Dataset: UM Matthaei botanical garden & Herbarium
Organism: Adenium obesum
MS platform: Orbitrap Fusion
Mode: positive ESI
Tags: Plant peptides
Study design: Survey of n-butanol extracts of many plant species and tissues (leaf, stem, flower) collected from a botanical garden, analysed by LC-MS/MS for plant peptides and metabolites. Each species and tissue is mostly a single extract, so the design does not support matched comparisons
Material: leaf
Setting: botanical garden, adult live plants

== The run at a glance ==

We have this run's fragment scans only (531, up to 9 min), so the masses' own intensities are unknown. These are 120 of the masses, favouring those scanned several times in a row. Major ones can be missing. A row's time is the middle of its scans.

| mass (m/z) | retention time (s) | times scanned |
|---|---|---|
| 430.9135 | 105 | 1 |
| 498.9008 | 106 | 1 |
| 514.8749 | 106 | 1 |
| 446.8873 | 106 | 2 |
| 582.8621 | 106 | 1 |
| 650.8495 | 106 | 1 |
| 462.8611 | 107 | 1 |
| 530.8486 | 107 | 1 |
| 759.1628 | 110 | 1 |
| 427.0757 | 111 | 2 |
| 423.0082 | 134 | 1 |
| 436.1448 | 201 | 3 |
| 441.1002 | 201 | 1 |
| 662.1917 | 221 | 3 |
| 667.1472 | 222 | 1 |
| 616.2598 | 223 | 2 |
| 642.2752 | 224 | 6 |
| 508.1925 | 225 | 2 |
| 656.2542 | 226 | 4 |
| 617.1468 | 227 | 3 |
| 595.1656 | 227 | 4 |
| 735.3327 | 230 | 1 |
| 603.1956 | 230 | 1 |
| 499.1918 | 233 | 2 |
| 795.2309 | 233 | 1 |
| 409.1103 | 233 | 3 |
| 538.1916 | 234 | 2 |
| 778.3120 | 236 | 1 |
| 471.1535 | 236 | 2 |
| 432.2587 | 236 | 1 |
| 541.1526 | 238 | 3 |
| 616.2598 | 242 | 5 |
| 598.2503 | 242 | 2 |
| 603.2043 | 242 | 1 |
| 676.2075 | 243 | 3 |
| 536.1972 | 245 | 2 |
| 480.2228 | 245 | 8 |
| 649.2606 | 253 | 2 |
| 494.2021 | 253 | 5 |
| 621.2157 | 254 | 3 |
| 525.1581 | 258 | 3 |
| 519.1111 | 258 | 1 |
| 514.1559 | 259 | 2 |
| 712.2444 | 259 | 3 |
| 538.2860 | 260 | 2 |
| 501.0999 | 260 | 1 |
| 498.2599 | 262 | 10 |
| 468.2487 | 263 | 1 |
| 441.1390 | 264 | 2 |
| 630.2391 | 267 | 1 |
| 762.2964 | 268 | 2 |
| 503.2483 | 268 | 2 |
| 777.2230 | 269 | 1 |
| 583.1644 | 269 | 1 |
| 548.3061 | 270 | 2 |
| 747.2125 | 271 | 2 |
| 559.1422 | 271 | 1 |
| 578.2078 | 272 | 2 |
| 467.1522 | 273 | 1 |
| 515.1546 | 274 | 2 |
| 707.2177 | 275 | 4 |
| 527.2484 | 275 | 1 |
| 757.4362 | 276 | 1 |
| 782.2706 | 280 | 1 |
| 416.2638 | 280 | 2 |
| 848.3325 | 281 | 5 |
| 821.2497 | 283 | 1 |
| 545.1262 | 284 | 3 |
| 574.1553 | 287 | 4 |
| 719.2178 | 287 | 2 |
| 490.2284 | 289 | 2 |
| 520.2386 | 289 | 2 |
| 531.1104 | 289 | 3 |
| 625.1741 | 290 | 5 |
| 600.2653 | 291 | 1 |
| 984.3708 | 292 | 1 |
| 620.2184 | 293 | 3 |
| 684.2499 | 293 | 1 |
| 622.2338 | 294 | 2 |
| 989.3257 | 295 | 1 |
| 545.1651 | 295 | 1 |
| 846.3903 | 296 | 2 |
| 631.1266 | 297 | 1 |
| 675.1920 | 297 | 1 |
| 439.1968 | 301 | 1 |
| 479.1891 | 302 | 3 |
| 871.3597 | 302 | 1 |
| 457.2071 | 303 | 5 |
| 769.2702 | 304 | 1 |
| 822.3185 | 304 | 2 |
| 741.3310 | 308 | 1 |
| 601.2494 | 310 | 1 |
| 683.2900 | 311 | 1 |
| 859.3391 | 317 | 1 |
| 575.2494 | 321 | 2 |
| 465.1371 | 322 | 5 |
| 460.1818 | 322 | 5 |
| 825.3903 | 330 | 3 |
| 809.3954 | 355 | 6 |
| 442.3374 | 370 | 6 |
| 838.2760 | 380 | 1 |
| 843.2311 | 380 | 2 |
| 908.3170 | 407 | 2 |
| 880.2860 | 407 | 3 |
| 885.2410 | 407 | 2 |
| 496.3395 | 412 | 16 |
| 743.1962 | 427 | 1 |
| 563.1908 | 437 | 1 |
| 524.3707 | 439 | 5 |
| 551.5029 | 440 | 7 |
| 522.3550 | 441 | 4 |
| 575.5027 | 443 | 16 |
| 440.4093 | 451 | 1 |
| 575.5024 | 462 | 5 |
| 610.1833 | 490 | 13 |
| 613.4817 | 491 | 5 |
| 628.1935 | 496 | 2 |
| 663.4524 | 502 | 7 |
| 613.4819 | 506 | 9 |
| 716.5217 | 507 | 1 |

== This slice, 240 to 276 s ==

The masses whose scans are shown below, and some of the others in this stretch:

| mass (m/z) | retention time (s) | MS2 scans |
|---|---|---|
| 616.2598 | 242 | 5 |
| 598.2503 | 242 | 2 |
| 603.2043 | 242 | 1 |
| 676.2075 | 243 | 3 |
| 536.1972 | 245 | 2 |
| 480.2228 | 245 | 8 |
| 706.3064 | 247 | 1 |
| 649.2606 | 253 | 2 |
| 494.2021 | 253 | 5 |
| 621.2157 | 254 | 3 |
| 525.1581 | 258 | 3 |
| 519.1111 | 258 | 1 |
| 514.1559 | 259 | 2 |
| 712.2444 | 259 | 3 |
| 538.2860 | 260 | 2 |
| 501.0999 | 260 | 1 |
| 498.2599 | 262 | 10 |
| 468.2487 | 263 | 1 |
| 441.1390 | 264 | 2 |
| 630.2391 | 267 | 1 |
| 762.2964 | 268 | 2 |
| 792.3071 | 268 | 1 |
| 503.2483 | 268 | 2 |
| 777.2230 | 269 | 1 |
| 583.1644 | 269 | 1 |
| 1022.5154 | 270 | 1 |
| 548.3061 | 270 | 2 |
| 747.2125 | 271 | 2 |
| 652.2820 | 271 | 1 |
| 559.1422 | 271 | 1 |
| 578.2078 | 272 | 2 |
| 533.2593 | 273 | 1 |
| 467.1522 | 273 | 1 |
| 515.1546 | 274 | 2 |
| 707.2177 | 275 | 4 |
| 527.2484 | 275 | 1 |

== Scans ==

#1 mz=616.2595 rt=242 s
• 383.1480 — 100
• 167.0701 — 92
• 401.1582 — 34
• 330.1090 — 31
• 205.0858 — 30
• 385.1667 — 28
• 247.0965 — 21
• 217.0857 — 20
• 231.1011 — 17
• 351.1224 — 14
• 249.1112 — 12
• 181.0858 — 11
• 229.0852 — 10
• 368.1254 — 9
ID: Ion C28H42NO14+, likely [M+NH4]+ of C28H38O14; structure open. Likely class: Lignan glycosides.
Fragment ions: 167.0701: C9H11O3+; 181.0858: C10H13O3+; 205.0858: C12H13O3+; 217.0857: C13H13O3+; 229.0852: C14H13O3+; 231.1011: C14H15O3+; 247.0965: C14H15O4+; 249.1112: C14H17O4+; 330.1090: C18H18O6+•

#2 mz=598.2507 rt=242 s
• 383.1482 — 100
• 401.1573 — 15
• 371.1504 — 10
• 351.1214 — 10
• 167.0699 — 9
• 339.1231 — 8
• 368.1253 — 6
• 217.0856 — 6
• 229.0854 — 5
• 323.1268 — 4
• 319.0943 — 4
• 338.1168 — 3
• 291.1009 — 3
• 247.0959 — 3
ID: Ion C28H40NO13+, likely [M+NH4]+ of C28H36O13; structure open. Much of the strong signal is not assigned to this ion.

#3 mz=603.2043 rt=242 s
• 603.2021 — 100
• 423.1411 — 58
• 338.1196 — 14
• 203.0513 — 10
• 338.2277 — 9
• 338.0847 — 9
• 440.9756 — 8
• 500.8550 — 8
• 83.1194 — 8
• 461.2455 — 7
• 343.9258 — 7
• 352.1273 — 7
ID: Appears at about the same time as scan 2, and together they fit one molecule, C28H36O13, as [M+NH4]+ there and [M+Na]+ here. The ion is then C28H36NaO13+.
Fragment ions: 338.0847: C12H18O11+•; 352.1273: C19H21NaO5+•; 423.1411: C22H24NaO7+; 603.2021: C28H36NaO13+ precursor

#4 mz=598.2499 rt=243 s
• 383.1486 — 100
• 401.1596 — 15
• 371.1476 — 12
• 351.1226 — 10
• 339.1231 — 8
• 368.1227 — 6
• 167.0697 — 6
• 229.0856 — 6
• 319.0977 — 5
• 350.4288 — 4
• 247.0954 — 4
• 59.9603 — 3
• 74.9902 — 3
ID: Ion C28H40NO13+, likely [M+NH4]+ of C28H36O13; structure open. Much of the strong signal is not assigned to this ion.

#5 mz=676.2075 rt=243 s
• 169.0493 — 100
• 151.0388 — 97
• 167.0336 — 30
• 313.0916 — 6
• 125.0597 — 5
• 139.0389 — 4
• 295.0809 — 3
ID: Ion C28H38NO18+, likely [M+NH4]+ of C28H34O18; structure open.
Fragment ions: 125.0597: C7H9O2+; 139.0389: C7H7O3+; 151.0388: C8H7O3+; 167.0336: C8H7O4+; 169.0493: C8H9O4+; 313.0916: C14H17O8+

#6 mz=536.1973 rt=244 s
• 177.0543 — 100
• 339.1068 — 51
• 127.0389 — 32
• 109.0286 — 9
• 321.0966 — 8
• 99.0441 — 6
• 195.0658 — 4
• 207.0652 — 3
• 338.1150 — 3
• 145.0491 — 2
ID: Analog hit: Fructofuranosyl 6-O-(4-hydroxybenzoyl)-alpha-D-glucopyranoside | O=C(OCC1OC(OC2(CO)OC(CO)C(O)C2O)C(O)C(O)C1O)c1ccc(O)cc1 | [M+NH4]+ | delta +56.0262 | +C3H4O. So [M+NH4]+ of C22H30O14. The scaffold is a hypothesis.
Fragment ions: 99.0441: C5H7O2+; 109.0286: C6H5O2+; 127.0389: C6H7O3+; 145.0491: C6H9O4+; 177.0543: C10H9O3+; 195.0658: C10H11O4+; 339.1068: C16H19O8+

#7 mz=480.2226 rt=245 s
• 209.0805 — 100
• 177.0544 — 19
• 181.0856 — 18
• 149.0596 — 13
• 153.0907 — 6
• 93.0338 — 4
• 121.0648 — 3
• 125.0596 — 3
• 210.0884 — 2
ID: Ion C24H34NO9+, likely [M+NH4]+ of C24H30O9; structure open.
Fragment ions: 93.0338: C6H5O+; 149.0596: C9H9O2+; 153.0907: C9H13O2+; 177.0544: C10H9O3+; 181.0856: C10H13O3+; 209.0805: C11H13O4+

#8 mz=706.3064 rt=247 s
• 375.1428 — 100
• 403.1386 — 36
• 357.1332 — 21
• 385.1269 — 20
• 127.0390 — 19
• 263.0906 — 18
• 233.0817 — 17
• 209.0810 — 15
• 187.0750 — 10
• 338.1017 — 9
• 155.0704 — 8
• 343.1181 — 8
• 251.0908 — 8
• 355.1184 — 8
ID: Ion C35H48NO14+, likely [M+NH4]+ of C35H44O14; structure open.
Fragment ions: 127.0390: C6H7O3+; 155.0704: C8H11O3+; 187.0750: C12H11O2+; 209.0810: C11H13O4+; 233.0817: C13H13O4+; 251.0908: C13H15O5+; 263.0906: C14H15O5+; 338.1017: C19H16NO5+; 343.1181: C19H19O6+; 355.1184: C20H19O6+; 357.1332: C20H21O6+; 375.1428: C20H23O7+; 385.1269: C21H21O7+; 403.1386: C21H23O8+

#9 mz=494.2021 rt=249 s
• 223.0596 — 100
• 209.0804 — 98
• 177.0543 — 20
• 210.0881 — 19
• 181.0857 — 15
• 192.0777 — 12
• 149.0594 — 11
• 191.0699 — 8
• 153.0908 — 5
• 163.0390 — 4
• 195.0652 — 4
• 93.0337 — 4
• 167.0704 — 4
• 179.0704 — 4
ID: Ion C24H32NO10+, likely [M+NH4]+ of C24H28O10; structure open.
Candidates for C24H28O10 [M+NH4]+, with the chance of each: COc1cc(C(=O)C(COC(C)=O)Oc2c(OC)cc(C)cc2OC)cc(OC)c1OC(C)=O, p=0.08; COc1cc(C(OC(C)=O)C(C)Oc2c(OC)cc(C=CC(=O)O)cc2OC)cc(OC)c1O (in silico), p=0.04; other, p=0.88
Fragment ions: 93.0337: C6H5O+; 149.0594: C9H9O2+; 153.0908: C9H13O2+; 163.0390: C9H7O3+; 177.0543: C10H9O3+; 181.0857: C10H13O3+; 191.0699: C11H11O3+; 192.0777: C11H12O3+•; 195.0652: C10H11O4+; 209.0804: C11H13O4+; 210.0881: C11H14O4+•; 223.0596: C11H11O5+

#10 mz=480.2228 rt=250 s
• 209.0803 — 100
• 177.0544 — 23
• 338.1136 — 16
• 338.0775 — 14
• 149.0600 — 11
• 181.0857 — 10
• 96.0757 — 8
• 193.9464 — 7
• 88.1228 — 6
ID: Ion C24H34NO9+, likely [M+NH4]+ of C24H30O9; structure open.
Fragment ions: 149.0600: C9H9O2+; 177.0544: C10H9O3+; 181.0857: C10H13O3+; 209.0803: C11H13O4+

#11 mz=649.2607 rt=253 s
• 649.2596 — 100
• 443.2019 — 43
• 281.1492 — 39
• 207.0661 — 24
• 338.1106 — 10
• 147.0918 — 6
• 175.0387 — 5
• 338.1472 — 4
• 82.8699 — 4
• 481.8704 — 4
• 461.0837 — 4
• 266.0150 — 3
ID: Ion formula probably C31H46KO12+. Another ion of the same compound would help confirm this.

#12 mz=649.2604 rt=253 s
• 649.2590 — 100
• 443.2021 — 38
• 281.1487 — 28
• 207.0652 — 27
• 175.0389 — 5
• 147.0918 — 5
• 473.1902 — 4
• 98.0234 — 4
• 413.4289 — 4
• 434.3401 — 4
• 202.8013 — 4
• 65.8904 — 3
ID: Low-mass fragments fit 147.0918 C9H11N2+, 98.0234 C4H4NO2+. Candidate ion formulas, none certain: C31H41N2O13+, score 0.17. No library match.

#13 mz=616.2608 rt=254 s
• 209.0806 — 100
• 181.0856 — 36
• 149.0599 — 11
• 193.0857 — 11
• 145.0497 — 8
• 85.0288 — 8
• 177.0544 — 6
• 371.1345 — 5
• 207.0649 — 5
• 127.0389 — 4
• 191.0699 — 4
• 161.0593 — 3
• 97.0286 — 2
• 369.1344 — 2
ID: [M+NH4]+ of C28H38O14; a weak lead is COc1cc(C=CCO)cc(OC)c1OC(CO)C(O)c1cc(OC)c(OC2OC(CO)C(O)C(O)C2O)c(OC)c1 or something close to it. Likely class: Lignan glycosides.
Candidates for C28H38O14 [M+NH4]+, with the chance of each: COc1cc(C=CCO)cc(OC)c1OC(CO)C(O)c1cc(OC)c(OC2OC(CO)C(O)C(O)C2O)c(OC)c1, p=0.11; COc1cc(C(O)C(COC2OC(CO)C(O)C(O)C2O)Oc2c(OC)cc(C=CCO)cc2OC)cc(OC)c1O, p=0.09; COc1cc(C(O)C(CO)Oc2c(OC)cc(C=CCOC3OC(CO)C(O)C(O)C3O)cc2OC)cc(OC)c1O, p=0.04; COc1cc(C(O)C(COC2C(O)OC(CO)C(O)C2O)Oc2c(OC)cc(C=CCO)cc2OC)cc(OC)c1O, p=0.03; other, p=0.73
Fragment ions: 85.0288: C4H5O2+; 127.0389: C6H7O3+; 145.0497: C6H9O4+; 149.0599: C9H9O2+; 177.0544: C10H9O3+; 181.0856: C10H13O3+; 193.0857: C11H13O3+; 207.0649: C11H11O4+; 209.0806: C11H13O4+; 371.1345: C17H23O9+

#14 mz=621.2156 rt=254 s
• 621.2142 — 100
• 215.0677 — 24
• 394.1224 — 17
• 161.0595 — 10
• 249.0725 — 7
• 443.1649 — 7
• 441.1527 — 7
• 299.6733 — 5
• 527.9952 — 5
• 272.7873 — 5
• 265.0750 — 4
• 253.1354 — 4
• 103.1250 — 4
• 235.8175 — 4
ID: Ion formula probably C28H38NaO14+.
Candidates for C28H38O14 [M+Na]+, with the chance of each: COc1cc(C(O)C(CO)Oc2c(OC)cc(C=CCOC3OC(CO)C(O)C(O)C3O)cc2OC)cc(OC)c1O, p=0.29; other, p=0.71
Fragment ions: 161.0595: C10H9O2+; 215.0677: C11H12NaO3+; 249.0725: C11H14NaO5+; 394.1224: C17H23NaO9+•; 441.1527: C22H26NaO8+; 621.2142: C28H38NaO14+ precursor

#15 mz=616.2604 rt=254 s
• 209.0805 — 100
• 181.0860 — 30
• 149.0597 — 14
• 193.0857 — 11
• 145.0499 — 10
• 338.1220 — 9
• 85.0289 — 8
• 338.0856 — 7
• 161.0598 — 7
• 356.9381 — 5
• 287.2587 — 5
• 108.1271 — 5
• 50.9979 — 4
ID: [M+NH4]+ of C28H38O14; a weak lead is COc1cc(C=CCO)cc(OC)c1OC(CO)C(O)c1cc(OC)c(OC2OC(CO)C(O)C(O)C2O)c(OC)c1 or something close to it. Likely class: Lignan glycosides.
Fragment ions: 85.0289: C4H5O2+; 145.0499: C6H9O4+; 149.0597: C9H9O2+; 161.0598: C10H9O2+; 181.0860: C10H13O3+; 193.0857: C11H13O3+; 209.0805: C11H13O4+; 287.2587: C17H35O3+; 338.0856: C15H16NO8+; 338.1220: C16H20NO7+

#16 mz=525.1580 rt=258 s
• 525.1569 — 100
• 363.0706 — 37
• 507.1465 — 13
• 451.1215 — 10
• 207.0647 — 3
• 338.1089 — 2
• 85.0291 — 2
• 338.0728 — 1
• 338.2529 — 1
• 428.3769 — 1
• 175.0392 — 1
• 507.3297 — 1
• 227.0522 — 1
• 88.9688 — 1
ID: Ion formula probably C22H30NaO13+.
Fragment ions: 85.0291: C4H5O2+; 207.0647: C11H11O4+; 363.0706: C15H16NaO9+; 451.1215: C19H24NaO11+; 507.1465: C22H28NaO12+; 525.1569: C22H30NaO13+ precursor

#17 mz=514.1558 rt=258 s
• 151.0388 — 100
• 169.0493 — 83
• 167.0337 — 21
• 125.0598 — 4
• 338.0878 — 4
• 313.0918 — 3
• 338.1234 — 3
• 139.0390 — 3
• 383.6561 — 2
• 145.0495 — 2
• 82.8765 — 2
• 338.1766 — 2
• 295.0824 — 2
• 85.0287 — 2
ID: Ion C22H28NO13+, likely [M+NH4]+ of C22H24O13; structure open. Likely class: Tannins.
Candidates for C22H24O13 [M+NH4]+, with the chance of each: COc1cc(C(=O)Oc2cc(OC3OC(CO)C(O)C(O)C3O)cc(O)c2CC(=O)O)ccc1O, p=0.12; other, p=0.88
Fragment ions: 125.0598: C7H9O2+; 151.0388: C8H7O3+; 167.0337: C8H7O4+; 169.0493: C8H9O4+

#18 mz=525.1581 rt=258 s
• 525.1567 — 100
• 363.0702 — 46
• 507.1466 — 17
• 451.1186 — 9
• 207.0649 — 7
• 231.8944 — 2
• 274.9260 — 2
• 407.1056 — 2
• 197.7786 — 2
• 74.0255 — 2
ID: Ion formula probably C22H30NaO13+.
Fragment ions: 207.0649: C11H11O4+; 363.0702: C15H16NaO9+; 507.1466: C22H28NaO12+; 525.1567: C22H30NaO13+ precursor

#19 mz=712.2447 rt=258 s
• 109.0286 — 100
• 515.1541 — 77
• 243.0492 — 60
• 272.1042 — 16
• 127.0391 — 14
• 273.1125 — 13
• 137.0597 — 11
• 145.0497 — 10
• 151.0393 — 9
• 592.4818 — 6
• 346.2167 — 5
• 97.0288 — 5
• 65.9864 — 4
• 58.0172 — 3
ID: Ion formula probably C32H42NO17+.
Candidates for C32H38O17 [M+NH4]+, with the chance of each: COc1cc(C2C3C(=O)OCC4OC(CO)(OC5OC(CO)C(O)C(O)C5O)C(OC(=O)C3C2c2ccc(O)c(OC)c2)C4O)ccc1O, p=0.34; Sucrose 1',4'-(4,4'-dihydroxy-3,3'-dimethoxy-b-truxinate), COc1cc(C2C3C(=O)OCC4(OC5OC(CO)C(O)C(O)C5O)OC(CO)C(OC(=O)C3C2c2ccc(O)c(OC)c2)C4O)ccc1O, p=0.07; other, p=0.59
Fragment ions: 97.0288: C5H5O2+; 109.0286: C6H5O2+; 127.0391: C6H7O3+; 137.0597: C8H9O2+; 145.0497: C6H9O4+; 151.0393: C8H7O3+; 243.0492: C10H11O7+; 272.1042: C16H16O4+•; 273.1125: C16H17O4+; 346.2167: C24H28NO+; 515.1541: C26H27O11+

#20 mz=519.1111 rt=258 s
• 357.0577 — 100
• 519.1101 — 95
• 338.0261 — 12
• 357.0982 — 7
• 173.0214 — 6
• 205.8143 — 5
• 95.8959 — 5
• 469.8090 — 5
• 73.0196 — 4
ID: Comes out with scan 17, and together they fit one molecule, C22H24O13, as [M+NH4]+ there and [M+Na]+ here. That would make the ion C22H24NaO13+.
Fragment ions: 173.0214: C8H6NaO3+; 357.0577: C16H14NaO8+; 357.0982: C19H17O7+; 519.1101: C22H24NaO13+ precursor

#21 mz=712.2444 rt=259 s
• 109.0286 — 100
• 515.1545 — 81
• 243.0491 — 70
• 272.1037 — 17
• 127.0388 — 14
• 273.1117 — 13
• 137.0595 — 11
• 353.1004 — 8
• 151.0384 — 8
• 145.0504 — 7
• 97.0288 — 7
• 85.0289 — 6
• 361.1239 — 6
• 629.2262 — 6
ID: Ion formula probably C32H42NO17+.
Candidates for C32H38O17 [M+NH4]+, with the chance of each: COc1cc(C2C3C(=O)OCC4OC(CO)(OC5OC(CO)C(O)C(O)C5O)C(OC(=O)C3C2c2ccc(O)c(OC)c2)C4O)ccc1O, p=0.34; Sucrose 1',4'-(4,4'-dihydroxy-3,3'-dimethoxy-b-truxinate), COc1cc(C2C3C(=O)OCC4(OC5OC(CO)C(O)C(O)C5O)OC(CO)C(OC(=O)C3C2c2ccc(O)c(OC)c2)C4O)ccc1O, p=0.07; other, p=0.59
Fragment ions: 85.0289: C4H5O2+; 97.0288: C5H5O2+; 109.0286: C6H5O2+; 127.0388: C6H7O3+; 137.0595: C8H9O2+; 145.0504: C6H9O4+; 151.0384: C8H7O3+; 243.0491: C10H11O7+; 272.1037: C16H16O4+•; 273.1117: C16H17O4+; 361.1239: C26H17O2+; 515.1545: C26H27O11+

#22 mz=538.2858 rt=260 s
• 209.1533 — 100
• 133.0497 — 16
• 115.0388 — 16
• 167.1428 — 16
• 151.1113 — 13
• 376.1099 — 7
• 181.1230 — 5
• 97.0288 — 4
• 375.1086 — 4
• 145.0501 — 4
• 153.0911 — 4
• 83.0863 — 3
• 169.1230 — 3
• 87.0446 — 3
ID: Ion C24H44NO12+, likely [M+NH4]+ of C24H40O12; structure open.
Fragment ions: 97.0288: C5H5O2+; 115.0388: C5H7O3+; 133.0497: C5H9O4+; 151.1113: C10H15O+; 167.1428: C11H19O+; 181.1230: C11H17O2+; 209.1533: C13H21O2+

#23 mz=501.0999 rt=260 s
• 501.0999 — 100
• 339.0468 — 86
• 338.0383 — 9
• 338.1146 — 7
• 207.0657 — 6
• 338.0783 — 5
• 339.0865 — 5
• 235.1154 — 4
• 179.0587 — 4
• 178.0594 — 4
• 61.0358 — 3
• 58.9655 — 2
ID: Ion C22H22NaO12+, likely [M+Na]+ of C22H22O12; structure open. Likely class: Flavonoids.
Candidates for C22H22O12 [M+Na]+, with the chance of each: Rhamnetin 3-galactoside, COc1cc(O)c2c(=O)c(OC3OC(CO)C(O)C(O)C3O)c(-c3ccc(O)c(O)c3)oc2c1, p=0.06; Pedaliin, COc1cc2oc(-c3ccc(O)c(O)c3)cc(=O)c2c(O)c1OC1OC(CO)C(O)C(O)C1O, p=0.05; other, p=0.89
Fragment ions: 207.0657: C11H11O4+; 338.0383: C16H11NaO7+•; 339.0468: C16H12NaO7+; 339.0865: C19H15O6+; 501.0999: C22H22NaO12+ precursor

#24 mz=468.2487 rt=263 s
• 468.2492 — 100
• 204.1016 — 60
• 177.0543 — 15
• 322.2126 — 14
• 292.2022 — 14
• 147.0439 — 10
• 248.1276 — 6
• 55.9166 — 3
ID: [M+H]+ of C26H33N3O5; a weak lead is COc1cc(C=CC(=O)N(CCCCN)CCCNC(=O)C=Cc2ccc(O)cc2)ccc1O or something close to it.
Candidates for C26H33N3O5 [M+H]+, with the chance of each: COc1cc(C=CC(=O)N(CCCCN)CCCNC(=O)C=Cc2ccc(O)cc2)ccc1O, p=0.24; COc1cc(C=CC(=O)NCCCCNCCCNC(=O)C=Cc2ccc(O)cc2)ccc1O, p=0.08; COc1cc(C=CC(=O)NCCCCN(CCCN)C(=O)C=Cc2ccc(O)cc2)ccc1O, p=0.03; other, p=0.65
Fragment ions: 147.0439: C9H7O2+; 177.0543: C10H9O3+; 204.1016: C12H14NO2+; 248.1276: C14H18NO3+; 292.2022: C16H26N3O2+; 322.2126: C17H28N3O3+; 468.2492: C26H34N3O5+ precursor

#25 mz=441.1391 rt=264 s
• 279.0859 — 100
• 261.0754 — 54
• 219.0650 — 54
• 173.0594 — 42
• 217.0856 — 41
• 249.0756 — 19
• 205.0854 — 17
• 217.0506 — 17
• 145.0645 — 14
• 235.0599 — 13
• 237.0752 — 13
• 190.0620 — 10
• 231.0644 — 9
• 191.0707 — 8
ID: Composition C20H25O11+; not identified further.
Fragment ions: 145.0645: C10H9O+; 173.0594: C11H9O2+; 190.0620: C11H10O3+•; 191.0707: C11H11O3+; 205.0854: C12H13O3+; 217.0506: C12H9O4+; 217.0856: C13H13O3+; 219.0650: C12H11O4+; 231.0644: C13H11O4+; 235.0599: C12H11O5+; 237.0752: C12H13O5+; 249.0756: C13H13O5+; 261.0754: C14H13O5+; 279.0859: C14H15O6+

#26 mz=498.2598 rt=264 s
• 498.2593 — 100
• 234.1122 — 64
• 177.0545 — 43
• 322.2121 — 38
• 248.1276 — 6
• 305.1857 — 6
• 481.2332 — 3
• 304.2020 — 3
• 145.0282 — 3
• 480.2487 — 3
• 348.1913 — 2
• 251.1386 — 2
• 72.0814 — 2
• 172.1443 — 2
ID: Level 2: Di-feruloyl-spermidine | C27H35N3O6 | [M+H]+ | COc1cc(C=CC(=O)NCCCCNCCCNC(=O)C=Cc2ccc(O)c(OC)c2)ccc1O Regioisomers cannot be ruled out by MS2. (Phenols).
Fragment ions: 145.0282: C9H5O2+; 177.0545: C10H9O3+ feruloyl acylium; 234.1122: C13H16NO3+; 305.1857: C17H25N2O3+; 322.2121: C17H28N3O3+; 498.2593: C27H36N3O6+ precursor

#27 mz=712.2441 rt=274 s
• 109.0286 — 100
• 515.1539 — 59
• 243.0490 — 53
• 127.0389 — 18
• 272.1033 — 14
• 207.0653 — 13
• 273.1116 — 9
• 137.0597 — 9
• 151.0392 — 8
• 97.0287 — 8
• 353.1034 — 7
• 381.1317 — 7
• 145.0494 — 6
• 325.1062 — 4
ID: Ion formula probably C32H42NO17+.
Candidates for C32H38O17 [M+NH4]+, with the chance of each: COc1cc(C2C3C(=O)OCC4OC(CO)(OC5OC(CO)C(O)C(O)C5O)C(OC(=O)C3C2c2ccc(O)c(OC)c2)C4O)ccc1O, p=0.34; Sucrose 1',4'-(4,4'-dihydroxy-3,3'-dimethoxy-b-truxinate), COc1cc(C2C3C(=O)OCC4(OC5OC(CO)C(O)C(O)C5O)OC(CO)C(OC(=O)C3C2c2ccc(O)c(OC)c2)C4O)ccc1O, p=0.07; other, p=0.59
Fragment ions: 97.0287: C5H5O2+; 109.0286: C6H5O2+; 127.0389: C6H7O3+; 137.0597: C8H9O2+; 145.0494: C6H9O4+; 151.0392: C8H7O3+; 207.0653: C11H11O4+; 243.0490: C10H11O7+; 272.1033: C16H16O4+•; 273.1116: C16H17O4+; 325.1062: C19H17O5+; 353.1034: C20H17O6+; 381.1317: C22H21O6+; 515.1539: C26H27O11+

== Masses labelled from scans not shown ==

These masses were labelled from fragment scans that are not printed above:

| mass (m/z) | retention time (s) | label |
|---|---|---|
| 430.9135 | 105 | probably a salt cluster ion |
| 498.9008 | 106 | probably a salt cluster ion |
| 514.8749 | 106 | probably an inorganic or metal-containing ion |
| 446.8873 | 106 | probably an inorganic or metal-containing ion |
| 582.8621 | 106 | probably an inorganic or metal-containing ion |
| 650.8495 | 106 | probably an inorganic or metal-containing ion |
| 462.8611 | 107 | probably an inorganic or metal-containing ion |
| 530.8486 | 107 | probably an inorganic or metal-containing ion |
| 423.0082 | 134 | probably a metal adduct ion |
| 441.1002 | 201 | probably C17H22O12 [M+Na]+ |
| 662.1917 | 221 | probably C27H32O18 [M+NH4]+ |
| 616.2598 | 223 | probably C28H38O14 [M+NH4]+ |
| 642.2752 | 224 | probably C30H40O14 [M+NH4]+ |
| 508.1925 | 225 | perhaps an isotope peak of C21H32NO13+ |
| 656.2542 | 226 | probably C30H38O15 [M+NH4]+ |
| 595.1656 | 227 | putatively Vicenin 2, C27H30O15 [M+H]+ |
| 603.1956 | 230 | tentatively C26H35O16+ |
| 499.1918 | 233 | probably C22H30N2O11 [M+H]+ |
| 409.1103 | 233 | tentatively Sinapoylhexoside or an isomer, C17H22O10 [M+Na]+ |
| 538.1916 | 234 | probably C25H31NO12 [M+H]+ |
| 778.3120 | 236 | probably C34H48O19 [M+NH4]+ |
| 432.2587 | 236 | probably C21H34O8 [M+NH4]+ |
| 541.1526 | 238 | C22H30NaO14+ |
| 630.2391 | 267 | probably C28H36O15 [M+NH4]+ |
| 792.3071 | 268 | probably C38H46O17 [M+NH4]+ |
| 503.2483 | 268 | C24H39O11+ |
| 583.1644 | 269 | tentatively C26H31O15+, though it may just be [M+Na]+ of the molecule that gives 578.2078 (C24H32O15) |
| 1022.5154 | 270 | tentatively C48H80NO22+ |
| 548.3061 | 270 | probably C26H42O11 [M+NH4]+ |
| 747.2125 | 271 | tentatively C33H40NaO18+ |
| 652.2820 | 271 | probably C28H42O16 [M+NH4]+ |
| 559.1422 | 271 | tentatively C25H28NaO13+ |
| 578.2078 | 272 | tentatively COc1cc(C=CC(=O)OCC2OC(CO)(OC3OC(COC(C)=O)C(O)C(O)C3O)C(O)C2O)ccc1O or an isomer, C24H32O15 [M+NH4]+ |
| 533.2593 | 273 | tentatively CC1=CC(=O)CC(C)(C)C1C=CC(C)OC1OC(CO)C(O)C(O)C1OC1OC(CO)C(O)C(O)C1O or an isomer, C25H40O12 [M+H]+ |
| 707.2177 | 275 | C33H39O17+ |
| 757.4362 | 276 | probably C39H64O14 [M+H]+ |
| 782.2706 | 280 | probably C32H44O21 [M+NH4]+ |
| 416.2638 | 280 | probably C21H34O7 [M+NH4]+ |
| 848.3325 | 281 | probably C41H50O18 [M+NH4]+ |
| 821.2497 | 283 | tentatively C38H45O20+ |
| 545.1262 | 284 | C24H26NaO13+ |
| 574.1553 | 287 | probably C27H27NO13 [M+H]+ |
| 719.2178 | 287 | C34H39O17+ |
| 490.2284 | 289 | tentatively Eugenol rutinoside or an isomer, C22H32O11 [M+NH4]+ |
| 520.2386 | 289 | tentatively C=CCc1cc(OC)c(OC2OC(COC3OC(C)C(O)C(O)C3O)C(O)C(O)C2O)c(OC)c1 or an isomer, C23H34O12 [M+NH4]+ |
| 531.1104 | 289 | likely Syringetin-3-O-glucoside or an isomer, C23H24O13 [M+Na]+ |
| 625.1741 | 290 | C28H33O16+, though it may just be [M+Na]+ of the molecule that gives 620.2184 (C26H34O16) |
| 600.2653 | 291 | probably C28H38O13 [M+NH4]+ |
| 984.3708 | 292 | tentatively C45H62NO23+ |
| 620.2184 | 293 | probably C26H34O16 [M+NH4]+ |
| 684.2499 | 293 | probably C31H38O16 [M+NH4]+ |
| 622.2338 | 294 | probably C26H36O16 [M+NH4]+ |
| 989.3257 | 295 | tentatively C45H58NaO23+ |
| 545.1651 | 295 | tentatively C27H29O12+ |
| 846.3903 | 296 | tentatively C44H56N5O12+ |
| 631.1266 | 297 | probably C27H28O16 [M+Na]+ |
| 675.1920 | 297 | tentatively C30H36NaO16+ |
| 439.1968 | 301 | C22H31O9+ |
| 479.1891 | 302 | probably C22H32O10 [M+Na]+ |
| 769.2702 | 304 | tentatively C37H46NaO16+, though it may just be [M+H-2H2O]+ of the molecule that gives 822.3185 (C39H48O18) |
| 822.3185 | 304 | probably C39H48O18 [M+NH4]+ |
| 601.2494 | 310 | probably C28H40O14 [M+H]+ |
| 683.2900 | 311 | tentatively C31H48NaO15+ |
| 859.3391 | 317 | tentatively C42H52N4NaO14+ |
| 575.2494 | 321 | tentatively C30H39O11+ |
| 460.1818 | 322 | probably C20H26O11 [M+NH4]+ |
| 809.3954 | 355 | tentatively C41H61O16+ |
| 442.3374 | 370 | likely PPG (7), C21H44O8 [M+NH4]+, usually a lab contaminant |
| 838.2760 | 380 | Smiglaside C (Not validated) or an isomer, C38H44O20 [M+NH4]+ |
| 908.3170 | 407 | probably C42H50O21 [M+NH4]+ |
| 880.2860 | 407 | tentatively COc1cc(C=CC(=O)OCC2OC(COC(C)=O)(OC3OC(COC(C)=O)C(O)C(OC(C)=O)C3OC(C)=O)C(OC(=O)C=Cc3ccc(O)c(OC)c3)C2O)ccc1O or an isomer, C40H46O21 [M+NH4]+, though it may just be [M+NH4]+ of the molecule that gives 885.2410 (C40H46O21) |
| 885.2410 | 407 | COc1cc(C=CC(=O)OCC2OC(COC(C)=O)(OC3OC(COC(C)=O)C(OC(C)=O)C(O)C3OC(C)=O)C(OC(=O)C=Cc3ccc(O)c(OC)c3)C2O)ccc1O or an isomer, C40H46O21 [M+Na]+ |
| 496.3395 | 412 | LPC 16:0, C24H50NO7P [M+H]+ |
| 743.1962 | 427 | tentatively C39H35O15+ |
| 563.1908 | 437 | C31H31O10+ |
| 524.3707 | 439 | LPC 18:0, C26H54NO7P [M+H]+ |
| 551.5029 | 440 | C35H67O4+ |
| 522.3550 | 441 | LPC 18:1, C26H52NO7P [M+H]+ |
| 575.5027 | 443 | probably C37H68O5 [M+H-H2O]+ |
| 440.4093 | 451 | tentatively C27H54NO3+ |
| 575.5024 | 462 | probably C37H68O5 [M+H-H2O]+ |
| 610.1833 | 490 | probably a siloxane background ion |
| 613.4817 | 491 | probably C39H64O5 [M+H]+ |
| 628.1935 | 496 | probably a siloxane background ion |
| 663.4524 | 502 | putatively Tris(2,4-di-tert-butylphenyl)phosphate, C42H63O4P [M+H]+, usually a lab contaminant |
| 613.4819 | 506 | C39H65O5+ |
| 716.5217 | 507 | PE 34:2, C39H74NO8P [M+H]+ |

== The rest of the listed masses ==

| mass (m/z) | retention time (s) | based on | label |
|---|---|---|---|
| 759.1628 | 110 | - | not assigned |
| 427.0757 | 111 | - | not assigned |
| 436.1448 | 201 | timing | probably [M+NH4]+ of the molecule that gives 441.1002 (C17H22O12) |
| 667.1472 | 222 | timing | probably [M+Na]+ of the molecule that gives 662.1917 (C27H32O18) |
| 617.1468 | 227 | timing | probably [M+Na]+ of the molecule that gives 595.1656 (putatively Vicenin 2) |
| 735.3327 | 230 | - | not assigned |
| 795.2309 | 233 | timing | probably [2M+Na]+ of the molecule that gives 409.1103 (tentatively Sinapoylhexoside or an isomer) |
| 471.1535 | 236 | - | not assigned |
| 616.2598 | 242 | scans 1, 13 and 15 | tentatively COc1cc(C=CCO)cc(OC)c1OC(CO)C(O)c1cc(OC)c(OC2OC(CO)C(O)C(O)C2O)c(OC)c1 or an isomer, C28H38O14 [M+NH4]+ |
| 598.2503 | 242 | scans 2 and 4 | probably C28H36O13 [M+NH4]+ (the spectrum may be mixed) |
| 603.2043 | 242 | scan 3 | tentatively C28H36NaO13+ |
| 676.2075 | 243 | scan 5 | probably C28H34O18 [M+NH4]+ |
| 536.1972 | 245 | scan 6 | probably C22H30O14 [M+NH4]+ |
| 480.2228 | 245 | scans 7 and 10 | probably C24H30O9 [M+NH4]+ |
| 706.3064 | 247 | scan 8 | probably C35H44O14 [M+NH4]+ |
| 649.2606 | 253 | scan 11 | tentatively C31H46KO12+ |
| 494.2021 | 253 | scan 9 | probably C24H28O10 [M+NH4]+ |
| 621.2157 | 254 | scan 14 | tentatively C28H38NaO14+ |
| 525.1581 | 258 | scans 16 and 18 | tentatively C22H30NaO13+ |
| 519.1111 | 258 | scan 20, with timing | probably [M+Na]+ of the molecule that gives 514.1559 (C22H24O13) |
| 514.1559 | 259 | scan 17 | probably C22H24O13 [M+NH4]+ |
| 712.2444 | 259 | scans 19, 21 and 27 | tentatively C32H42NO17+ |
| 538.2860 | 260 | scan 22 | probably C24H40O12 [M+NH4]+ |
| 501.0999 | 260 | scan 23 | probably C22H22O12 [M+Na]+ |
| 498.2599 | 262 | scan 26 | putatively Di-feruloyl-spermidine, C27H35N3O6 [M+H]+ |
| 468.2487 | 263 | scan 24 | tentatively COc1cc(C=CC(=O)N(CCCCN)CCCNC(=O)C=Cc2ccc(O)cc2)ccc1O or an isomer, C26H33N3O5 [M+H]+ |
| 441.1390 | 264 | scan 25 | C20H25O11+ |
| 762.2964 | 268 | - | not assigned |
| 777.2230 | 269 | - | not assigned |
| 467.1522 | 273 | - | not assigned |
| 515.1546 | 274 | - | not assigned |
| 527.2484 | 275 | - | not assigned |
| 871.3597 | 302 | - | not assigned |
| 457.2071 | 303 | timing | probably [M+H]+ of the molecule that gives 479.1891 (C22H32O10) |
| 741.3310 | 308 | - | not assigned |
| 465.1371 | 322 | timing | probably [M+Na]+ of the molecule that gives 460.1818 (C20H26O11) |
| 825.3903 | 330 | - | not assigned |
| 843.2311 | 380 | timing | probably [M+Na]+ of the molecule that gives 838.2760 (Smiglaside C (Not validated) or an isomer) |

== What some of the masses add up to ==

- At 201 s, 2 masses probably come from one molecule, C17H22O12: 441.1002 [M+Na]+ and 436.1448 [M+NH4]+.
- At 221 s, 2 masses probably come from one molecule, C27H32O18: 662.1917 [M+NH4]+ and 667.1472 [M+Na]+.
- At 227 s, 2 masses probably come from one molecule, putatively Vicenin 2 (C27H30O15): 595.1656 [M+H]+ and 617.1468 [M+Na]+.
- At 233 s, 2 masses probably come from one molecule, tentatively Sinapoylhexoside or an isomer (C17H22O10): 409.1103 [M+Na]+ and 795.2309 [2M+Na]+.
- At 259 s, 2 masses probably come from one molecule, C22H24O13: 514.1559 [M+NH4]+ and 519.1111 [M+Na]+.
- At 302 s, 2 masses probably come from one molecule, C22H32O10: 479.1891 [M+Na]+ and 457.2071 [M+H]+.
- At 322 s, 2 masses probably come from one molecule, C20H26O11: 460.1818 [M+NH4]+ and 465.1371 [M+Na]+.
- At 380 s, 2 masses probably come from one molecule, Smiglaside C (Not validated) or an isomer (C38H44O20): 838.2760 [M+NH4]+ and 843.2311 [M+Na]+.